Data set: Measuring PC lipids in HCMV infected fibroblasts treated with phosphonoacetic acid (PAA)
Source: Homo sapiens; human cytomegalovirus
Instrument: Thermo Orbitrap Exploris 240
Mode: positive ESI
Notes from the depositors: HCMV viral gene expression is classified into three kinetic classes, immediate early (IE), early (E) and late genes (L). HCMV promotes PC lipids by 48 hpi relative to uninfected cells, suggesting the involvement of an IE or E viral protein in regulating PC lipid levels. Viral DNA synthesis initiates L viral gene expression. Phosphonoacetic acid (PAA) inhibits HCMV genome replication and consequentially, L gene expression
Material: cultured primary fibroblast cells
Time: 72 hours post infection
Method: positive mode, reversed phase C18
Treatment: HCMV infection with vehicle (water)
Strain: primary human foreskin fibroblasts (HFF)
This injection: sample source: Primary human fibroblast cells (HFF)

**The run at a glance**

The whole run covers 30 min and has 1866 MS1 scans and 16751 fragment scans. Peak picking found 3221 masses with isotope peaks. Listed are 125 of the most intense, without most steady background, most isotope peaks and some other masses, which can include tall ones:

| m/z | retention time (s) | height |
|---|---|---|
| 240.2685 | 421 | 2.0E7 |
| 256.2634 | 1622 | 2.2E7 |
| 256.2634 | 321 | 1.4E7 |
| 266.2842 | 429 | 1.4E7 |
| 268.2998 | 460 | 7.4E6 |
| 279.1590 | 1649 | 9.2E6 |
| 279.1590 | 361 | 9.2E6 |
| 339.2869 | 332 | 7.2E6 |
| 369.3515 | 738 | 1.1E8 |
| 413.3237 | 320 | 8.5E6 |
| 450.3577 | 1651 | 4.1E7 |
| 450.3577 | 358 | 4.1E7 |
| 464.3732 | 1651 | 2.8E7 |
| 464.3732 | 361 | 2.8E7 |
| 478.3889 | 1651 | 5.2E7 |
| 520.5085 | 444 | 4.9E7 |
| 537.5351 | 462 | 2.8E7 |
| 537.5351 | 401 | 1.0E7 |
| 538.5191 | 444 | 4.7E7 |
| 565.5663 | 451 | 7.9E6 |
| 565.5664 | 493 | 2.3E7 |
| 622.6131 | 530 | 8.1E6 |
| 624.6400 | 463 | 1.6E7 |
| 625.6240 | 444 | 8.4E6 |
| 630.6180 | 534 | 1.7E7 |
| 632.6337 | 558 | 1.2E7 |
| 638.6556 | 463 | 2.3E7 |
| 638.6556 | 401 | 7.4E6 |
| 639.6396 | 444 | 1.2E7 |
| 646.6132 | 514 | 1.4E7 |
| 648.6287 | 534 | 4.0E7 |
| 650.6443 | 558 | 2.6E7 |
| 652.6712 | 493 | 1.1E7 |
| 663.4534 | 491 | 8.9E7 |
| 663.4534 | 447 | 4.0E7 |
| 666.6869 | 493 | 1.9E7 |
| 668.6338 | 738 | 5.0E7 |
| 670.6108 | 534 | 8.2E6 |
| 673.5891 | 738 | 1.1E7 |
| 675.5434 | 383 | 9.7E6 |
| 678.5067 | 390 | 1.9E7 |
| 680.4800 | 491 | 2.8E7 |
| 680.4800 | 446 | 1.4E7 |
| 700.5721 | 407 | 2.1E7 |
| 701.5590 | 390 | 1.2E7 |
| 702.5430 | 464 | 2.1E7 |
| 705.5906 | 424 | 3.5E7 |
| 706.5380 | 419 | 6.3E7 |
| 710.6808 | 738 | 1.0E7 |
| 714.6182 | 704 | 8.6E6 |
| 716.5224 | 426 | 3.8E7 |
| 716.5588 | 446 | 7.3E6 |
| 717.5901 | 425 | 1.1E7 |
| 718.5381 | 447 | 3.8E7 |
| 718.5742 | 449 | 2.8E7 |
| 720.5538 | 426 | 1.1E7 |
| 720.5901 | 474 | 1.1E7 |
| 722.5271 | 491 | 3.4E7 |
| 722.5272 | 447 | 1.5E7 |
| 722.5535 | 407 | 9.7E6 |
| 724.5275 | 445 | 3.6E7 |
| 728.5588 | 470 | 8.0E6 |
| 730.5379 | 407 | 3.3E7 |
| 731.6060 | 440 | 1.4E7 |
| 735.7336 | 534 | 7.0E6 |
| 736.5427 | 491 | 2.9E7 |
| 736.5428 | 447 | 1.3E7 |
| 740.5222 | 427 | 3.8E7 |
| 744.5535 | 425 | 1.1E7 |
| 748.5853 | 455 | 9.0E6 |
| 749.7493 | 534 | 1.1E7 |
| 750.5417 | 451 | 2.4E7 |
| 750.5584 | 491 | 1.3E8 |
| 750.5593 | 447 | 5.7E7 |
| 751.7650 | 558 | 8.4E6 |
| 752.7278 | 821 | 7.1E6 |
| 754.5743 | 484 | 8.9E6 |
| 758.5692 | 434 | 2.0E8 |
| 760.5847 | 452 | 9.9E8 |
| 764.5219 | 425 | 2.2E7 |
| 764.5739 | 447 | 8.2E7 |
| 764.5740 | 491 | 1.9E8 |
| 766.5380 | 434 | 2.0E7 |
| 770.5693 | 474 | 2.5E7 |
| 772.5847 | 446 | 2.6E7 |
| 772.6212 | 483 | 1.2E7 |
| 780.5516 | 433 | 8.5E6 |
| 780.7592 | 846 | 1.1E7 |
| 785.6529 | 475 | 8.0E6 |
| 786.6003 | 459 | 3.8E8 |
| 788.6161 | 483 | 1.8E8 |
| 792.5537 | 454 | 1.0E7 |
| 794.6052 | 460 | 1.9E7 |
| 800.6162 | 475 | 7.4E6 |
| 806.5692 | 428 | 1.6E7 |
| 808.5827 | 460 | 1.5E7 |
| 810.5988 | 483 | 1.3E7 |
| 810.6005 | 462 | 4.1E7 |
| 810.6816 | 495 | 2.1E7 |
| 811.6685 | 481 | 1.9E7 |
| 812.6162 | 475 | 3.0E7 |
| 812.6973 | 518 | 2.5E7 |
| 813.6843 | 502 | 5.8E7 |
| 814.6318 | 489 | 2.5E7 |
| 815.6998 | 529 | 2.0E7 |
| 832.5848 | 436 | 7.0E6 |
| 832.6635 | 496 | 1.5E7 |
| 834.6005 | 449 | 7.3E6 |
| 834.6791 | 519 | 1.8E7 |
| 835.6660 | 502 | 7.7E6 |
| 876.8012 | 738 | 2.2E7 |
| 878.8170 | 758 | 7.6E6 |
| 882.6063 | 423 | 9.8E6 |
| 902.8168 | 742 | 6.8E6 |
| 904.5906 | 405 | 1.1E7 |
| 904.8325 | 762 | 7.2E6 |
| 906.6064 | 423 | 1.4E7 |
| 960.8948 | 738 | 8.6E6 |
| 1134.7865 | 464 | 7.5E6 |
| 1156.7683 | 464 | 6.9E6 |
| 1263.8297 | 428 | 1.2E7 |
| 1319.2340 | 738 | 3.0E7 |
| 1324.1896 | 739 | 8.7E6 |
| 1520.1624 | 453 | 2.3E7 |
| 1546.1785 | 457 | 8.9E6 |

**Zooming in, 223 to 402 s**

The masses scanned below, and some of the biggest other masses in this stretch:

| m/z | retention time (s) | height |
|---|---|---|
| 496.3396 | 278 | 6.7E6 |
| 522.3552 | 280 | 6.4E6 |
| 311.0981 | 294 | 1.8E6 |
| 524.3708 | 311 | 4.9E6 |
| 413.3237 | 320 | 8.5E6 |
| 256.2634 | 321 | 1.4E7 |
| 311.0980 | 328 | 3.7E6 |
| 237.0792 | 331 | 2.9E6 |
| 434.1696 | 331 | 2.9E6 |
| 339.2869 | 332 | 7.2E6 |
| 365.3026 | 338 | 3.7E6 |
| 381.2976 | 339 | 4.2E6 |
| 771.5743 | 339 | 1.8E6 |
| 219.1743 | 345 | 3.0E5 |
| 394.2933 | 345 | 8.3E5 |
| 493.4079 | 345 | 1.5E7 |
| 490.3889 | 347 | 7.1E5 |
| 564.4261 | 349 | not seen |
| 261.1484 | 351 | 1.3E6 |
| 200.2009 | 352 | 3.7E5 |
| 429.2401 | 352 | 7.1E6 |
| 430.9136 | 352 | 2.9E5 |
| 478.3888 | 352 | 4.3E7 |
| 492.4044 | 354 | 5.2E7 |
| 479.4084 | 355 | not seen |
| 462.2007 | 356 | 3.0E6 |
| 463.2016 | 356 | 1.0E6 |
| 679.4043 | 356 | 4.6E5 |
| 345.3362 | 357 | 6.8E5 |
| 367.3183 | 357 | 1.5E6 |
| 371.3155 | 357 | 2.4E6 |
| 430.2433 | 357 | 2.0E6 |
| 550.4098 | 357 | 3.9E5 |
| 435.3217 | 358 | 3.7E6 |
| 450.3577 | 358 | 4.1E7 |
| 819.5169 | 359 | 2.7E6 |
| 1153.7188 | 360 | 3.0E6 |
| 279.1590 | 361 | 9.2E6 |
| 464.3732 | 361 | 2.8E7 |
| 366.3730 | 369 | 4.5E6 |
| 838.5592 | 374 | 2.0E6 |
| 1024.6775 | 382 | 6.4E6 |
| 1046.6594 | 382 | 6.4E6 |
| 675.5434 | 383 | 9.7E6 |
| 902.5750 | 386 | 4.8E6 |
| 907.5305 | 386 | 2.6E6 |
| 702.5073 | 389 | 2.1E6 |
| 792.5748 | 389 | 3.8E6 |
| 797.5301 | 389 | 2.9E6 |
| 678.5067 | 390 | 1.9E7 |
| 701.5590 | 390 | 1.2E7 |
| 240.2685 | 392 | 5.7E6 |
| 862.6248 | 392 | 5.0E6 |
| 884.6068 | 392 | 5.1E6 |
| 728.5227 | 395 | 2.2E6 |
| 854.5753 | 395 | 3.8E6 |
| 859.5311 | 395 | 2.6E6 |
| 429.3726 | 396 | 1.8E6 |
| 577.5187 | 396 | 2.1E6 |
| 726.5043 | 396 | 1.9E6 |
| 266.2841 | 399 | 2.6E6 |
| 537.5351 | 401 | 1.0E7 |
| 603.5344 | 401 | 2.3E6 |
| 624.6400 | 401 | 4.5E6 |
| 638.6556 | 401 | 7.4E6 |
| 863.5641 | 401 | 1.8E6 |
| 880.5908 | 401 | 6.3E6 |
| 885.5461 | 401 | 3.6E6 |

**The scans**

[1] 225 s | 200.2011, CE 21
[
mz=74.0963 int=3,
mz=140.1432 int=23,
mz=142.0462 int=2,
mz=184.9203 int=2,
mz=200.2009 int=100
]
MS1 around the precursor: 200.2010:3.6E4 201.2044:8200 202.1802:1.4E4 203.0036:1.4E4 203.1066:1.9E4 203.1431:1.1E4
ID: The ion is C12H26NO+. Estimated probability 0.97.
Peak formulas, by exact mass:
- 74.0963: C4H12N+
- 140.1432: C9H18N+ loss of C3H8O
- 200.2009: C12H26NO+ precursor

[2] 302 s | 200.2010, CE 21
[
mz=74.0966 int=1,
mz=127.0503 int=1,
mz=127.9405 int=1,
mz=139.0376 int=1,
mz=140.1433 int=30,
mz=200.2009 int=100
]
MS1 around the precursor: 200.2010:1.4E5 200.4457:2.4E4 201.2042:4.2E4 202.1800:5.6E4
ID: The ion is C12H26NO+. Estimated probability 0.99.
Peak formulas, by exact mass:
- 140.1433: C9H18N+ loss of C3H8O
- 200.2009: C12H26NO+ precursor

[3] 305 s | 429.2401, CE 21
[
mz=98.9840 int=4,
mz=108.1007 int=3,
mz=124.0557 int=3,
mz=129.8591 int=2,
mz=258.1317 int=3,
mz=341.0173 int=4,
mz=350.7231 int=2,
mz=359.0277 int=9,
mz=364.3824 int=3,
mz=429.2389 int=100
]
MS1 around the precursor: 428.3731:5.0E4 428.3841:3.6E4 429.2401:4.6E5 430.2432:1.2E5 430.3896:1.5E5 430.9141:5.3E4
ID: Reads as siloxane background ion. A better scan would help confirm this. Estimated probability 0.93.

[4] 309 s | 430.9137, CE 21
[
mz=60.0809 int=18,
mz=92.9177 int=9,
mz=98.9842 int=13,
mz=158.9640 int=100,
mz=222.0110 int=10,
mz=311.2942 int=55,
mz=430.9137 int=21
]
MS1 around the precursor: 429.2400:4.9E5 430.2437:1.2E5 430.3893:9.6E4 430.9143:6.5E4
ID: Reads as salt cluster ion. Estimated probability 0.80. The spectrum may be mixed.

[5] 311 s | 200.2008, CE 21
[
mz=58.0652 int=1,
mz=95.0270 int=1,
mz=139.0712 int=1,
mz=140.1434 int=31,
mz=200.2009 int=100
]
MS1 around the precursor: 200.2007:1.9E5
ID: Likely formula C12H25NO ([M+H]+, ion C12H26NO+). Estimated probability 0.74.
Peak formulas, by exact mass:
- 140.1434: C9H18N+ loss of C3H8O
- 200.2009: C12H26NO+ precursor

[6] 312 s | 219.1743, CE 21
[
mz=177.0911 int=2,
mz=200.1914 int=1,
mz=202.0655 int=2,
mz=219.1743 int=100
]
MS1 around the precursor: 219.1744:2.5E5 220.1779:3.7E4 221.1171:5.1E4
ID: Best ion formula, uncertain: C15H23O+. A better scan would help confirm this.

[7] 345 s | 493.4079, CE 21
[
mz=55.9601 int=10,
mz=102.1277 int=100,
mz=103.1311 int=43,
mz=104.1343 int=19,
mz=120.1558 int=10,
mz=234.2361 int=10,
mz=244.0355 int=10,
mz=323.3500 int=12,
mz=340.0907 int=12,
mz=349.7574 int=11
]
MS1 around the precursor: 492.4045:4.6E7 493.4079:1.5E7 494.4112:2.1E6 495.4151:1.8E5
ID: Best ion formula, uncertain: C30H54NO4+. The selected precursor is its M+1 isotope peak.

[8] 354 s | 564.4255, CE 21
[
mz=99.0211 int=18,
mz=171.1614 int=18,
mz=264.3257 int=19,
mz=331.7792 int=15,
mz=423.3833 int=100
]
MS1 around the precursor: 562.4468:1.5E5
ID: Formula candidates: C33H58NO6+, score 0.36. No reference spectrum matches.

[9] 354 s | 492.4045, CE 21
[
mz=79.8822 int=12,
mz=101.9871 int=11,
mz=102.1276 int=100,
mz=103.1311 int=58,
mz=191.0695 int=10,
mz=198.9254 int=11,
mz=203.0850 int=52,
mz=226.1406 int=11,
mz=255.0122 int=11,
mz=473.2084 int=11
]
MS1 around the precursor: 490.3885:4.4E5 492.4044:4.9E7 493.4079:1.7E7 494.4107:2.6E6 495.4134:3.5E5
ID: Best ion formula, uncertain: C30H54NO4+.

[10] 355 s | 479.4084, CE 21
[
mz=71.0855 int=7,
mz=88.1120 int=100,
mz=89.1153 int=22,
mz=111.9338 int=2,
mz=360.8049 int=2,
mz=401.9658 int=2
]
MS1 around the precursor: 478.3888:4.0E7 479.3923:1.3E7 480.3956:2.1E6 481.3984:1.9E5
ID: No confident formula. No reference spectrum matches.

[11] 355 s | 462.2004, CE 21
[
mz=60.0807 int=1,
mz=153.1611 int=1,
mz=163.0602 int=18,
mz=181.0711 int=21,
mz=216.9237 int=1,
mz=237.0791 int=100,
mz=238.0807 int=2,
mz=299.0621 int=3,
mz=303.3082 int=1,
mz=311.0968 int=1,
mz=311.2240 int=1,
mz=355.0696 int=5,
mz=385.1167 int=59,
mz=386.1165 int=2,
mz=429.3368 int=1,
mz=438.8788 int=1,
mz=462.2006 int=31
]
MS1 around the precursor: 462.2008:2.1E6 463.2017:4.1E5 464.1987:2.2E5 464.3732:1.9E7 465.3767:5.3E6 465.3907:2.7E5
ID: Formula candidates: C17H36NO11S+, score 0.28. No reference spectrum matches.

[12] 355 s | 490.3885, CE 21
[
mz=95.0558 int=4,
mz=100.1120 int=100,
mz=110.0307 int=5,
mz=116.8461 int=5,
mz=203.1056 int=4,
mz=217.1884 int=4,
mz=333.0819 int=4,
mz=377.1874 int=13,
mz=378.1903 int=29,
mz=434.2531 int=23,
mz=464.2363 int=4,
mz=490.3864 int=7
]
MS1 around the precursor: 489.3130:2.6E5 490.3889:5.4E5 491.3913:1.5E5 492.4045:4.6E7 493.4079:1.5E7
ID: Best ion formula, uncertain: C30H52NO4+. A better scan would help confirm this. Estimated probability 0.81.
Peak formulas, by exact mass:
- 100.1120: C6H14N+
- 490.3864: C30H52NO4+ precursor

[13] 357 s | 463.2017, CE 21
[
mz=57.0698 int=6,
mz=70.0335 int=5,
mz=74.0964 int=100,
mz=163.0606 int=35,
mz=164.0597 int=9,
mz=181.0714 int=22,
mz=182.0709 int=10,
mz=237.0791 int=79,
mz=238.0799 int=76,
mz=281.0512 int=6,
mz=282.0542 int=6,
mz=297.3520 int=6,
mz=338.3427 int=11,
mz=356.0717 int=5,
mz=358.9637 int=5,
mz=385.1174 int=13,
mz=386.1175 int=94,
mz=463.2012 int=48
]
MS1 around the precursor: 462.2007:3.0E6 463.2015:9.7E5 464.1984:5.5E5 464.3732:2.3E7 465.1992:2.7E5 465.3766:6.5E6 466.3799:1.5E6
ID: No confident formula. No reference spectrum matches.

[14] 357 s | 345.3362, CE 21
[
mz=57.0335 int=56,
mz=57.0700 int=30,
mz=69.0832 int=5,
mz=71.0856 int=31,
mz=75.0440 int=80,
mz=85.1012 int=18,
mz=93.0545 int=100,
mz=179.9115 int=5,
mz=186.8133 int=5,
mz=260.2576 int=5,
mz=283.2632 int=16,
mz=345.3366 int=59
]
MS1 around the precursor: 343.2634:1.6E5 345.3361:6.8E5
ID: MG O-18:0, C21H44O3, [M+H]+ (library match). Branching and the place of the chain on the backbone are not determined.
Peak formulas, by exact mass:
- 57.0335: C3H5O+
- 57.0700: C4H9+
- 71.0856: C5H11+
- 75.0440: C3H7O2+
- 85.1012: C6H13+
- 93.0545: C3H9O3+
- 345.3366: C21H45O3+ precursor

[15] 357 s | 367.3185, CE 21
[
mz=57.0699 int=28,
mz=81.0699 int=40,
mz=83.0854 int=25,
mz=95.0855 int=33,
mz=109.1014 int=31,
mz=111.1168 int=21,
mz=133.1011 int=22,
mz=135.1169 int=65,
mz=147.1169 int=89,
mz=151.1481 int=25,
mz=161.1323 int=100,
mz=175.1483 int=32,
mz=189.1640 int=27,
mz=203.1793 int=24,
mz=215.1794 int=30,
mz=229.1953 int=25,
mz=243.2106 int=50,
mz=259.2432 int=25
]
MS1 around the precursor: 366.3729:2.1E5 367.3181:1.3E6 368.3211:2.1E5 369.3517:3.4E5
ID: Elutes with scan 14, and together they fit one molecule, C21H44O3, as [M+H]+ there and [M+Na]+ here. So this ion is probably C21H44NaO3+.

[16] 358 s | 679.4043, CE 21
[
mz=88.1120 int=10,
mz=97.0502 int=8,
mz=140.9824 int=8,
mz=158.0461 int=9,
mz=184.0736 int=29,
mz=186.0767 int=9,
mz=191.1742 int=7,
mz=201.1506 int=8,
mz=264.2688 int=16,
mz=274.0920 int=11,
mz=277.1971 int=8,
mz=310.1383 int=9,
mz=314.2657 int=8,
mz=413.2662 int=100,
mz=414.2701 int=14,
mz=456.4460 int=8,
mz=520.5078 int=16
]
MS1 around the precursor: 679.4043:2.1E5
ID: No confident formula. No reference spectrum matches.

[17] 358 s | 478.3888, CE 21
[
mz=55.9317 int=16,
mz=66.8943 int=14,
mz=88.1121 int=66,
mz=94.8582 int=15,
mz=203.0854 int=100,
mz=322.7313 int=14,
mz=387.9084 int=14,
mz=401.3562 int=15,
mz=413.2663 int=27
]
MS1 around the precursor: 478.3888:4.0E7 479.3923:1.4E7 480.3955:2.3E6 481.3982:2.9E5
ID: Best ion formula, uncertain: C29H52NO4+.

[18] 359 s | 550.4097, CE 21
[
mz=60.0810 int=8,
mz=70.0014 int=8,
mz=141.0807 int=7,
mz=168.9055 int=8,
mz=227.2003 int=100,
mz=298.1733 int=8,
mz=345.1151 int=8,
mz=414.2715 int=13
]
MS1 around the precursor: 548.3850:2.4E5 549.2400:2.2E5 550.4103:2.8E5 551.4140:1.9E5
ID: Formula candidates: C32H56NO6+, score 0.70. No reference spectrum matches.

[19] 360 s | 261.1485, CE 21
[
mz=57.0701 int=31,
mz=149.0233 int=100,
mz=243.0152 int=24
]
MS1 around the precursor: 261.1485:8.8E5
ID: The ion is C16H21O3+. Estimated probability 1.00.
Peak formulas, by exact mass:
- 57.0701: C4H9+
- 149.0233: C8H5O3+

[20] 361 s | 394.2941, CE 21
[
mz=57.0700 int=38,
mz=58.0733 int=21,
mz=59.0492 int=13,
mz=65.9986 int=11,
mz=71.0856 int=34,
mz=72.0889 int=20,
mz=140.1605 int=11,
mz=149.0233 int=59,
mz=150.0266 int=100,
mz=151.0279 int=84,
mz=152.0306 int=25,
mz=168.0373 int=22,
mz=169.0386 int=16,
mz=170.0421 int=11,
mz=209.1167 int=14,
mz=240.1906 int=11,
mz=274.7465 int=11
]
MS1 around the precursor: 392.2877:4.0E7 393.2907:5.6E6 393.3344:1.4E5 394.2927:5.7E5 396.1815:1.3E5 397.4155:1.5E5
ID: No confident formula. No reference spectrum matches.

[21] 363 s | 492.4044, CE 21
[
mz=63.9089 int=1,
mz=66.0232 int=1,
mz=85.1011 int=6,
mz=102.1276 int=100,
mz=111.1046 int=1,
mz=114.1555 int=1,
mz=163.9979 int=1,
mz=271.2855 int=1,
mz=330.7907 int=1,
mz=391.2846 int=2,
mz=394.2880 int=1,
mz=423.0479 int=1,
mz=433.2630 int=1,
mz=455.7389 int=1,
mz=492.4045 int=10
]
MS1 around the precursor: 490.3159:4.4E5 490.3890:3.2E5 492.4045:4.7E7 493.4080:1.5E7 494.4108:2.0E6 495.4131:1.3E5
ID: Tentatively CCCCCCNC(=O)CCC(C)C1CCC2C3C(O)CC4CC(O)CCC4(C)C3CC(O)C12C (C30H53NO4, [M+H]+). Estimated probability 0.51.
Possible structures for C30H53NO4 [M+H]+ (probability):
- CCCCCCNC(=O)CCC(C)C1CCC2C3C(O)CC4CC(O)CCC4(C)C3CC(O)C12C (0.51)
- CCCCCCNC(=O)CCC(C)C1CCC2C3C(O)C(O)C4CC(O)CCC4(C)C3CCC12C (in silico) (0.04)
- something else (0.45)
Peak formulas, by exact mass:
- 85.1011: C6H13+
- 102.1276: C6H16N+
- 492.4045: C30H54NO4+ precursor

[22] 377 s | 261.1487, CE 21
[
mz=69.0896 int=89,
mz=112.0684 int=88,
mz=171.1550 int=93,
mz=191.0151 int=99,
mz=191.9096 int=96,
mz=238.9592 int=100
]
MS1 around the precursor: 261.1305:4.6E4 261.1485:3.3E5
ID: Best ion formula, uncertain: C16H21O3+. A better scan would help confirm this.

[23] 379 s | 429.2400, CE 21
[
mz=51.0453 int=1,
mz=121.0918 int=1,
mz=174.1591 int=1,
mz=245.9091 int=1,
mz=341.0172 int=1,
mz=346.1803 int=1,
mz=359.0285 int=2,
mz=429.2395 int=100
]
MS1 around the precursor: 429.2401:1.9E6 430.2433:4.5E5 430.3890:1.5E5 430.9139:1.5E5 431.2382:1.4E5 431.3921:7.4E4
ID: Reads as siloxane background ion. A better scan would help confirm this. Estimated probability 0.93.

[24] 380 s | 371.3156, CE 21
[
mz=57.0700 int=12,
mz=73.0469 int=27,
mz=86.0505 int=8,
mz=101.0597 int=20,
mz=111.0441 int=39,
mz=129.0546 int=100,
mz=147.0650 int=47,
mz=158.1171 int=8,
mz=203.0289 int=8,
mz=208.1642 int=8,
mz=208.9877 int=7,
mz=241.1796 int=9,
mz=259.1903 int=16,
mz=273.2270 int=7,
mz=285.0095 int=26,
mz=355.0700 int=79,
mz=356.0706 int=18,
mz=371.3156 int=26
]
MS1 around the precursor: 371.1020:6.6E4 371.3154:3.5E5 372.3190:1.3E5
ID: Likely Di(2-ethylhexyl) adipate, CCCCC(CC)COC(=O)CCCCC(=O)OCC(CC)CCCC (C22H42O4, [M+H]+). A better scan would help confirm this. Estimated probability 0.84.
Possible structures for C22H42O4 [M+H]+ (probability):
- Di(2-ethylhexyl) adipate, CCCCC(CC)COC(=O)CCCCC(=O)OCC(CC)CCCC (0.84)
- Dioctyl adipate, CCCCCCCCOC(=O)CCCCC(=O)OCCCCCCCC (0.03)
- something else (0.13)
Peak formulas, by exact mass:
- 57.0700: C4H9+ (piece *CCCC)
- 101.0597: C5H9O2+
- 111.0441: C6H7O2+
- 129.0546: C6H9O3+
- 147.0650: C6H11O4+
- 241.1796: C14H25O3+ (piece *C(=O)CCCCC(=O)OCC(CC)CCCC)
- 259.1903: C14H27O4+ (piece *OC(=O)CCCCC(=O)OCC(CC)CCCC)
- 371.3156: C22H43O4+ precursor

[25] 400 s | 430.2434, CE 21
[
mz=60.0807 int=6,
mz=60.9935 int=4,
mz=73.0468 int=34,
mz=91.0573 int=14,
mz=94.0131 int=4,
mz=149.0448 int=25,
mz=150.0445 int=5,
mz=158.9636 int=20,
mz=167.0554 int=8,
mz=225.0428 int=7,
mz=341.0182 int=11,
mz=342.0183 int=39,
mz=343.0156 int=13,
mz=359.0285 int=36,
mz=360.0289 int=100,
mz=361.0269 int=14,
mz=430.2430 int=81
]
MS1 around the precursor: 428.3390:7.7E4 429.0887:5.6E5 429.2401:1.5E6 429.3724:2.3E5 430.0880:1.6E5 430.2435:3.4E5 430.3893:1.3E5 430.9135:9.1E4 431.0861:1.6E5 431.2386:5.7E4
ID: No confident formula. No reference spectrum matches. The spectrum may be mixed.

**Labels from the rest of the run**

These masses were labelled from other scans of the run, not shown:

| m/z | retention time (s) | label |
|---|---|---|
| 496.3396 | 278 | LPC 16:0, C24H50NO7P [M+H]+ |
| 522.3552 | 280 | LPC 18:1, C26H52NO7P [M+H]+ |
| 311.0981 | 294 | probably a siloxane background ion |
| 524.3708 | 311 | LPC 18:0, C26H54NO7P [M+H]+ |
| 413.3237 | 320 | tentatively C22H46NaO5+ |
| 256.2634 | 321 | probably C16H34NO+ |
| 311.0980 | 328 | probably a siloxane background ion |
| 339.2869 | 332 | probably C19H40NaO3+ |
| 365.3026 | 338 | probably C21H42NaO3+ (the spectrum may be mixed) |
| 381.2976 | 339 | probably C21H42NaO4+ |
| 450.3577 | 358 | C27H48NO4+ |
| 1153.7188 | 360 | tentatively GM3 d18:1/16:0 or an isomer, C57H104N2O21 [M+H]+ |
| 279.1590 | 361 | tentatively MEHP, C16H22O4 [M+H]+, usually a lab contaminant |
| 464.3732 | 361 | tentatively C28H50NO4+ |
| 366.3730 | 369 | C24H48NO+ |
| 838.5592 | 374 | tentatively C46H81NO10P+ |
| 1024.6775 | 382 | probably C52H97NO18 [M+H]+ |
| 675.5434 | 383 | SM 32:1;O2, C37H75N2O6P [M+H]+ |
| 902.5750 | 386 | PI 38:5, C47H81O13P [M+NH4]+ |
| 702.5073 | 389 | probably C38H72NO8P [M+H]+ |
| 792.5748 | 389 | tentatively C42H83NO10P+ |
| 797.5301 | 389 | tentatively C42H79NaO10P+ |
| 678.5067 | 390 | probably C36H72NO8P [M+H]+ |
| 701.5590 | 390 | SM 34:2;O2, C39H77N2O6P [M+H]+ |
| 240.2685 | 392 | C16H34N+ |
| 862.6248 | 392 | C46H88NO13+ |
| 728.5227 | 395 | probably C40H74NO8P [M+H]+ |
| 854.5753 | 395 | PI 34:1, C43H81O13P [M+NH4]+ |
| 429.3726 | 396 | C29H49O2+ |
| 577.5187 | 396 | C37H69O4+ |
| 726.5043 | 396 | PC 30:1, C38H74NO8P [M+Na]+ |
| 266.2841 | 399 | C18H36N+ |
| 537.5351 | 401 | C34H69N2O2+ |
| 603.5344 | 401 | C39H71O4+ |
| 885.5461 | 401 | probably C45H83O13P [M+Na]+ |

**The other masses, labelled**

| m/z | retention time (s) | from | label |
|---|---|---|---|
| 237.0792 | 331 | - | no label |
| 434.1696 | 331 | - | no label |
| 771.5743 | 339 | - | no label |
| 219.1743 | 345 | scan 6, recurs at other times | tentatively C15H23O+ (perhaps background, or a peak's tail) |
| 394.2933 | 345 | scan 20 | no label |
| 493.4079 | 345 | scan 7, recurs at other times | perhaps an isotope peak of C30H54NO4+ (perhaps background, or a peak's tail) |
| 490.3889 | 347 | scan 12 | tentatively C30H52NO4+ |
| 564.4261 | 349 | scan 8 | no label |
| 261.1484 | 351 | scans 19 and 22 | C16H21O3+ |
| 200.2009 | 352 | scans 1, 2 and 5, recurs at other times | probably C12H25NO [M+H]+ (perhaps background, or a peak's tail) |
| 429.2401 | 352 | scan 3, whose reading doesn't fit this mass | no label |
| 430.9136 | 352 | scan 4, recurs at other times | probably a salt cluster ion (perhaps background, or a peak's tail) |
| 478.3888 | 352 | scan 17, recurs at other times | tentatively C29H52NO4+ (perhaps background, or a peak's tail) |
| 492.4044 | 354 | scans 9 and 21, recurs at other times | tentatively CCCCCCNC(=O)CCC(C)C1CCC2C3C(O)CC4CC(O)CCC4(C)C3CC(O)C12C, C30H53NO4 [M+H]+ (perhaps background, or a peak's tail) |
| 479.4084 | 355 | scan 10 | no label |
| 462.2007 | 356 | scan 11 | no label |
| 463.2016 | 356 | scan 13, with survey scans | probably an isotope peak of 462.2007 |
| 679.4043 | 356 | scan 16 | no label |
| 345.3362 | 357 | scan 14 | putatively MG O-18:0, C21H44O3 [M+H]+ |
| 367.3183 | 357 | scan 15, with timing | probably [M+Na]+ of the molecule that gives 345.3362 (putatively MG O-18:0) |
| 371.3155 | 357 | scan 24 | likely Di(2-ethylhexyl) adipate, C22H42O4 [M+H]+, usually a lab contaminant |
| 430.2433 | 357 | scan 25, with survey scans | probably an isotope peak of 429.2401 |
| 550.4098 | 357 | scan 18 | no label |
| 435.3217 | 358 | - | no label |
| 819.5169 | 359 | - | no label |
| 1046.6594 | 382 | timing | probably [M+Na]+ of the molecule that gives 1024.6775 (C52H97NO18) |
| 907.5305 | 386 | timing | probably [M+Na]+ of the molecule that gives 902.5750 (PI 38:5) |
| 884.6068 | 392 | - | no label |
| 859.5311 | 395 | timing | probably [M+Na]+ of the molecule that gives 854.5753 (PI 34:1) |
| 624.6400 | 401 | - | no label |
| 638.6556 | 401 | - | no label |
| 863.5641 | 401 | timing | probably [M+H]+ of the molecule that gives 885.5461 (C45H83O13P) |
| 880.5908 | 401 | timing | probably [M+NH4]+ of the molecule that gives 885.5461 (C45H83O13P) |

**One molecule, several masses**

- At 357 s, 2 masses probably come from one molecule, putatively MG O-18:0 (C21H44O3): 345.3362 [M+H]+ and 367.3183 [M+Na]+.
- At 382 s, 2 masses probably come from one molecule, C52H97NO18: 1024.6775 [M+H]+ and 1046.6594 [M+Na]+.
- At 386 s, 2 masses probably come from one molecule, PI 38:5 (C47H81O13P): 902.5750 [M+NH4]+ and 907.5305 [M+Na]+.
- At 395 s, 2 masses probably come from one molecule, PI 34:1 (C43H81O13P): 854.5753 [M+NH4]+ and 859.5311 [M+Na]+.
- At 401 s, 3 masses probably come from one molecule, C45H83O13P: 885.5461 [M+Na]+, 863.5641 [M+H]+ and 880.5908 [M+NH4]+.